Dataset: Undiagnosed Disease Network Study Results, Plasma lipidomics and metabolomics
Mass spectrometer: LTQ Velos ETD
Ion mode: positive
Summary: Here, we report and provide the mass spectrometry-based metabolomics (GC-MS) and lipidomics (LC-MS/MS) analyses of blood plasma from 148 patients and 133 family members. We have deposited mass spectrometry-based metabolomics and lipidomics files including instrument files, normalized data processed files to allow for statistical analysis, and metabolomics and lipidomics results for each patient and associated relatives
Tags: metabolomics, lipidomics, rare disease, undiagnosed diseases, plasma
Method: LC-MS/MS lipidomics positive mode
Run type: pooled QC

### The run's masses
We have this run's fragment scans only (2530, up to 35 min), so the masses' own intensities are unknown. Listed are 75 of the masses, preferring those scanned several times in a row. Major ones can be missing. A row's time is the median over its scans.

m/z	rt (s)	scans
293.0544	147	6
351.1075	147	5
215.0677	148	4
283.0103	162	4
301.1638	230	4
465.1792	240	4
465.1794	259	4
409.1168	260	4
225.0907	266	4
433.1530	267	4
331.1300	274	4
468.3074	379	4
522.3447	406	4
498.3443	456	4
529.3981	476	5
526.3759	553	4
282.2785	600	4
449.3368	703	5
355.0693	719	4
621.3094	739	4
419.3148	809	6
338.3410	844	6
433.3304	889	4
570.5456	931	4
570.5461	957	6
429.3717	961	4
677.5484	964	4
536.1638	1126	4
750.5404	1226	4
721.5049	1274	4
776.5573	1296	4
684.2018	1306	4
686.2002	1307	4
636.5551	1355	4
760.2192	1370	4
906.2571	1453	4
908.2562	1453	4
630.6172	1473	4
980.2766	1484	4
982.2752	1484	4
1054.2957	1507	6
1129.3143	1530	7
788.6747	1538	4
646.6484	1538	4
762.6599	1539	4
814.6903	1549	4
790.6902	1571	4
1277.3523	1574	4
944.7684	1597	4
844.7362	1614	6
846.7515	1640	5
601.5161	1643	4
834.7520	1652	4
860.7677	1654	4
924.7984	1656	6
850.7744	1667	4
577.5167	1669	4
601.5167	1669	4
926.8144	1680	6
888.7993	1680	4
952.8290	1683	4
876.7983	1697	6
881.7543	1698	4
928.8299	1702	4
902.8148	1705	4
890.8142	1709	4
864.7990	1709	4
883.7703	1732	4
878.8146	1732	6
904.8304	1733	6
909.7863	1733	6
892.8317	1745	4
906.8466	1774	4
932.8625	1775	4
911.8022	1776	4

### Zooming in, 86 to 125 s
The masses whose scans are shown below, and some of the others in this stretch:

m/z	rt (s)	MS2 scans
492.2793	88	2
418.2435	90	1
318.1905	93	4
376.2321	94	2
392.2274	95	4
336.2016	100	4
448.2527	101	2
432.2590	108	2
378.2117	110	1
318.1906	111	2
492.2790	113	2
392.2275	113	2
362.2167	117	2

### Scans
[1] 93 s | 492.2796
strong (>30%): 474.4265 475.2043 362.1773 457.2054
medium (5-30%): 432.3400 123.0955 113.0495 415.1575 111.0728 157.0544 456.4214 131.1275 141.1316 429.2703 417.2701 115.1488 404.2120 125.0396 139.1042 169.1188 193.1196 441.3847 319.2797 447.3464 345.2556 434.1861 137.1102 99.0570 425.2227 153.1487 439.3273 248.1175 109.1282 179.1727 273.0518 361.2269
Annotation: Ion formula C23H42NO10+; adduct and structure open. This scan alone may not settle the call. Some main peaks are unassigned, so the spectrum may be mixed.

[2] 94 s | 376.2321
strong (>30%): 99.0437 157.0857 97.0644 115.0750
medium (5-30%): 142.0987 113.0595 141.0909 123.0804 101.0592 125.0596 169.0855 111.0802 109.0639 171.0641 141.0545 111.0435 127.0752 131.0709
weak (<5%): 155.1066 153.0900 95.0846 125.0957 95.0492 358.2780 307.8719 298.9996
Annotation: Tentative formulas, best first: C18H34NO7+, score 0.77. If C18H34NO7+: assigned product ions: 171.0641 C8H11O4+, 169.0855 C9H13O3+, 157.0857 C8H13O3+, 155.1066 C9H15O2+, 153.0900 C9H13O2+, 141.0909 C8H13O2+, 141.0545 C7H9O3+, 131.0709 C6H11O3+, 127.0752 C7H11O2+, 125.0596 C7H9O2+, 123.0804 C8H11O+, 115.0750 C6H11O2+, 113.0595 C6H9O2+, 111.0802 C7H11O+, 111.0435 C6H7O2+, 109.0639 C7H9O+, 101.0592 C5H9O2+, 99.0437 C5H7O2+, 97.0644 C6H9O+, 95.0846 C7H11+.

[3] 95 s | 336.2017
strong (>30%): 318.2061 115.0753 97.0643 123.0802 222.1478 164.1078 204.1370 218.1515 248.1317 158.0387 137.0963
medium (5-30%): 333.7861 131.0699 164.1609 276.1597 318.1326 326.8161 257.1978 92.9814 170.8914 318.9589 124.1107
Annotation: Small ions: 131.0699 C6H11O3+, 123.0802 C8H11O+, 115.0753 C6H11O2+.

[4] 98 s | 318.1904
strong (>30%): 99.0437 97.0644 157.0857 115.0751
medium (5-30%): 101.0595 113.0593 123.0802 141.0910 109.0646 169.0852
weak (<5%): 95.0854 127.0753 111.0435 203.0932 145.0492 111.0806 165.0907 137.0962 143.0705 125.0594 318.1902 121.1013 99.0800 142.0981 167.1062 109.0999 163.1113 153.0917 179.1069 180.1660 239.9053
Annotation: Ion C15H28NO6+, likely [M+NH4]+ of C15H24O6; structure open. Confidence 0.88.
Annotated peaks:
95.0854 C7H11+
97.0644 C6H9O+
99.0437 C5H7O2+
101.0595 C5H9O2+
109.0646 C7H9O+
111.0435 C6H7O2+
113.0593 C6H9O2+
115.0751 C6H11O2+
123.0802 C8H11O+ loss of C7H17NO5
127.0753 C7H11O2+ loss of C8H17NO4
141.0910 C8H13O2+ loss of C7H15NO4
157.0857 C8H13O3+ loss of C7H15NO3
169.0852 C9H13O3+ loss of C6H15NO3
318.1902 C15H28NO6+ precursor
Ranked candidates for C15H24O6 [M+NH4]+:
CC=COC1C(C2COC(C)(C)O2)OC2OC(C)(C)OC21: 11%
something else: 89%

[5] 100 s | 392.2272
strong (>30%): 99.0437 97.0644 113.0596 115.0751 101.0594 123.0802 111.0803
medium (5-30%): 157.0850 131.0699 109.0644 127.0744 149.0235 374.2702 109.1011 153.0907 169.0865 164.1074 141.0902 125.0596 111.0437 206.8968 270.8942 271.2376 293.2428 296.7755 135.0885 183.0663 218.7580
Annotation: Tentative composition C18H34NO8+. Confidence 0.64.
Annotated peaks:
97.0644 C6H9O+
99.0437 C5H7O2+
101.0594 C5H9O2+
109.0644 C7H9O+
109.1011 C8H13+
111.0437 C6H7O2+
111.0803 C7H11O+
113.0596 C6H9O2+
115.0751 C6H11O2+
123.0802 C8H11O+
125.0596 C7H9O2+
127.0744 C7H11O2+
131.0699 C6H11O3+
141.0902 C8H13O2+
149.0235 C8H5O3+
153.0907 C9H13O2+
157.0850 C8H13O3+
164.1074 C10H14NO+
169.0865 C9H13O3+

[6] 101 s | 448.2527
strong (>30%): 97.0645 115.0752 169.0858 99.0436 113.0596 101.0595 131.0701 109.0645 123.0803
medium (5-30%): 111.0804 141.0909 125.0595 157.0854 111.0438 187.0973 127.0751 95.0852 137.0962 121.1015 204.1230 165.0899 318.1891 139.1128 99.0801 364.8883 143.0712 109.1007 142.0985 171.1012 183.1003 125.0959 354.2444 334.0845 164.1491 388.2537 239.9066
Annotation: Tentative composition C21H38NO9+. Confidence 0.59.
Annotated peaks:
95.0852 C7H11+
97.0645 C6H9O+
99.0436 C5H7O2+
99.0801 C6H11O+
101.0595 C5H9O2+
109.0645 C7H9O+
109.1007 C8H13+
111.0438 C6H7O2+
111.0804 C7H11O+
113.0596 C6H9O2+
115.0752 C6H11O2+
121.1015 C9H13+
123.0803 C8H11O+
125.0595 C7H9O2+
125.0959 C8H13O+
127.0751 C7H11O2+
131.0701 C6H11O3+
137.0962 C9H13O+
141.0909 C8H13O2+
157.0854 C8H13O3+
165.0899 C10H13O2+
169.0858 C9H13O3+
171.1012 C9H15O3+
187.0973 C9H15O4+
204.1230 C9H18NO4+

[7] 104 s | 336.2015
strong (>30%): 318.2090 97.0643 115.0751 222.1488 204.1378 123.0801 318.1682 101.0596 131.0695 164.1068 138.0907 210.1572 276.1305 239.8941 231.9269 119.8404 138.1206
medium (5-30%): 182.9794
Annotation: Tentative composition C15H30NO7+. This ion alone may not settle the call. Confidence 0.68.
Annotated peaks:
97.0643 C6H9O+
101.0596 C5H9O2+
115.0751 C6H11O2+
123.0801 C8H11O+
131.0695 C6H11O3+
138.0907 C8H12NO+
164.1068 C10H14NO+
204.1378 C13H18NO+
222.1488 C13H20NO2+

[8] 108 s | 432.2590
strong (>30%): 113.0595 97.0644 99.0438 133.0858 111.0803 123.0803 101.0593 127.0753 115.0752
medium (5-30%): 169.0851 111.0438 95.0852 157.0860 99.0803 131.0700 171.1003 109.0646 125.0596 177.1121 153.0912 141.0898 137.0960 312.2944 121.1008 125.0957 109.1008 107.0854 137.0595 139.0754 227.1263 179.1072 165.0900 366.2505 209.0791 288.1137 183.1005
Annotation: Tentative formulas, best first: C21H38NO8+, score 0.61. If right, neutral C21H34O8, [M+NH4]+. If C21H38NO8+: fragments: 183.1005 C10H15O3+, 179.1072 C11H15O2+, 177.1121 C8H17O4+, 169.0851 C9H13O3+, 165.0900 C10H13O2+, 157.0860 C8H13O3+, 153.0912 C9H13O2+, 139.0754 C8H11O2+, 137.0960 C9H13O+, 137.0595 C8H9O2+, 133.0858 C6H13O3+, 131.0700 C6H11O3+, 127.0753 C7H11O2+, 125.0957 C8H13O+, 125.0596 C7H9O2+, 123.0803 C8H11O+, 121.1008 C9H13+, 115.0752 C6H11O2+, 113.0595 C6H9O2+, 111.0803 C7H11O+, 111.0438 C6H7O2+, 109.1008 C8H13+, 109.0646 C7H9O+, 107.0854 C8H11+, 101.0593 C5H9O2+, 99.0803 C6H11O+, 99.0438 C5H7O2+, 97.0644 C6H9O+, 95.0852 C7H11+.

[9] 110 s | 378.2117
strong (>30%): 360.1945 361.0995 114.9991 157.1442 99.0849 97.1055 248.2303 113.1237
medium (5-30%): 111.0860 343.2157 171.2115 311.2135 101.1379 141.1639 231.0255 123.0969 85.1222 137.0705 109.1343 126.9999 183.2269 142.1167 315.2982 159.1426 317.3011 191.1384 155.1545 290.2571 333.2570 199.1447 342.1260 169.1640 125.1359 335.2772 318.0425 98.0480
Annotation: Small ions: 157.1442 C7H17N4+, 155.1545 C9H19N2+, 141.1639 C10H21+, 137.0705 C7H9N2O+.

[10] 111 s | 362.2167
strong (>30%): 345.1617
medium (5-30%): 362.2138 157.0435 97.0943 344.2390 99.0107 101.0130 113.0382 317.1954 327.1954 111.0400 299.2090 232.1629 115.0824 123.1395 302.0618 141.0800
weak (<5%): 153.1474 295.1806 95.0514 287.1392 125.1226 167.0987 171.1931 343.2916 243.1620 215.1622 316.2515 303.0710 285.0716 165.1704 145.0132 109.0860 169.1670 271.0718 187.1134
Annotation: Ion formula C17H32NO7+; adduct and structure open. This scan alone may not settle the call. Some main peaks are unassigned, so the spectrum may be mixed.

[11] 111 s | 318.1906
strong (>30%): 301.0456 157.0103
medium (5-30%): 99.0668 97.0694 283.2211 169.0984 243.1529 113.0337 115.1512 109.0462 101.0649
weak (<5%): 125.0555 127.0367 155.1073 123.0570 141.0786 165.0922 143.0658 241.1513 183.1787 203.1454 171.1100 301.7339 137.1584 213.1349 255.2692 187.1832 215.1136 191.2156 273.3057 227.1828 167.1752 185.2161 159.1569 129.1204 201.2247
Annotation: Ion formula C15H28NO6+; adduct and structure open. This scan alone may not settle the call. Some main peaks are unassigned, so the spectrum may be mixed.

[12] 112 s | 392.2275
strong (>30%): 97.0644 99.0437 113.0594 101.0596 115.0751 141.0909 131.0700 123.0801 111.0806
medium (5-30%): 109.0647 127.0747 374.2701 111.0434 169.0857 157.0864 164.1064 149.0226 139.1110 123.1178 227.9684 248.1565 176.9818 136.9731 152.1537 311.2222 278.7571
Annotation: Tentative composition C18H34NO8+. Confidence 0.64.
Annotated peaks:
97.0644 C6H9O+
99.0437 C5H7O2+
101.0596 C5H9O2+
109.0647 C7H9O+
111.0434 C6H7O2+
111.0806 C7H11O+
113.0594 C6H9O2+
115.0751 C6H11O2+
123.0801 C8H11O+
127.0747 C7H11O2+
131.0700 C6H11O3+
139.1110 C9H15O+
141.0909 C8H13O2+
149.0226 C8H5O3+
157.0864 C8H13O3+
164.1064 C10H14NO+
169.0857 C9H13O3+

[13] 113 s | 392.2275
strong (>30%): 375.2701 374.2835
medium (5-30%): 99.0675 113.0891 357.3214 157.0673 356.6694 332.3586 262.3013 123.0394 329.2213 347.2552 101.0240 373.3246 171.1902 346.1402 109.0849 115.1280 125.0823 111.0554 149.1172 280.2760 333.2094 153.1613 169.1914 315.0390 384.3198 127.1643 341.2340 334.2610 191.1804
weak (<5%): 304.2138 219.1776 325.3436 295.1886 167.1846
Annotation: Small ions: 149.1172 C7H17O3+, 125.0823 C5H9N4+, 111.0554 C5H7N2O+.

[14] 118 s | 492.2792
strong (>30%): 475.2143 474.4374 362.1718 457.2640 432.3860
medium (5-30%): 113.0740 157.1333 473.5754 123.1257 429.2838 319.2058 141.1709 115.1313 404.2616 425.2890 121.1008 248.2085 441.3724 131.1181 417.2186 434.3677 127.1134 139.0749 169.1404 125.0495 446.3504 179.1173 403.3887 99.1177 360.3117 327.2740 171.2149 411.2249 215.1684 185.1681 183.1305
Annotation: Ion formula C23H42NO10+; adduct and structure open. This scan alone may not settle the call.

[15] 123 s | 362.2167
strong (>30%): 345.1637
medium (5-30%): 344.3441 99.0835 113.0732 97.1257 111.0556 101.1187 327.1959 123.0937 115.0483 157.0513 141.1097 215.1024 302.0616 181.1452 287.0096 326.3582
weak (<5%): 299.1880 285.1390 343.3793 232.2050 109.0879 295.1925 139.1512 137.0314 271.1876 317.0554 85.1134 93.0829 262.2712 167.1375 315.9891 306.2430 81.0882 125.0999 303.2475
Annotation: Ion formula C17H32NO7+; adduct and structure open. This scan alone may not settle the call. Some main peaks are unassigned, so the spectrum may be mixed.

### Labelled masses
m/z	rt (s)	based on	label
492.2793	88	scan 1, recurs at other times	probably C23H42NO10+ (the spectrum may be mixed) (perhaps background, or a peak's tail)
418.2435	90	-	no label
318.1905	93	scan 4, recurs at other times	probably C15H24O6 [M+NH4]+ (perhaps background, or a peak's tail)
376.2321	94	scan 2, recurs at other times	no label (perhaps background, or a peak's tail)
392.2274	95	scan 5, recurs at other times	tentatively C18H34NO8+ (perhaps background, or a peak's tail)
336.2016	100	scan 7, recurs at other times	tentatively C15H30NO7+ (perhaps background, or a peak's tail)
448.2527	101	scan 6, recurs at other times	tentatively C21H38NO9+ (perhaps background, or a peak's tail)
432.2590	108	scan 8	no label
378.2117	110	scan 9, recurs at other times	no label (perhaps background, or a peak's tail)
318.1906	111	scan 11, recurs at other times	probably C15H28NO6+ (the spectrum may be mixed) (perhaps background, or a peak's tail)
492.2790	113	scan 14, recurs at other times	probably C23H42NO10+ (perhaps background, or a peak's tail)
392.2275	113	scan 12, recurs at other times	tentatively C18H34NO8+ (perhaps background, or a peak's tail)
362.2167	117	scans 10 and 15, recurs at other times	probably C17H32NO7+ (the spectrum may be mixed) (perhaps background, or a peak's tail)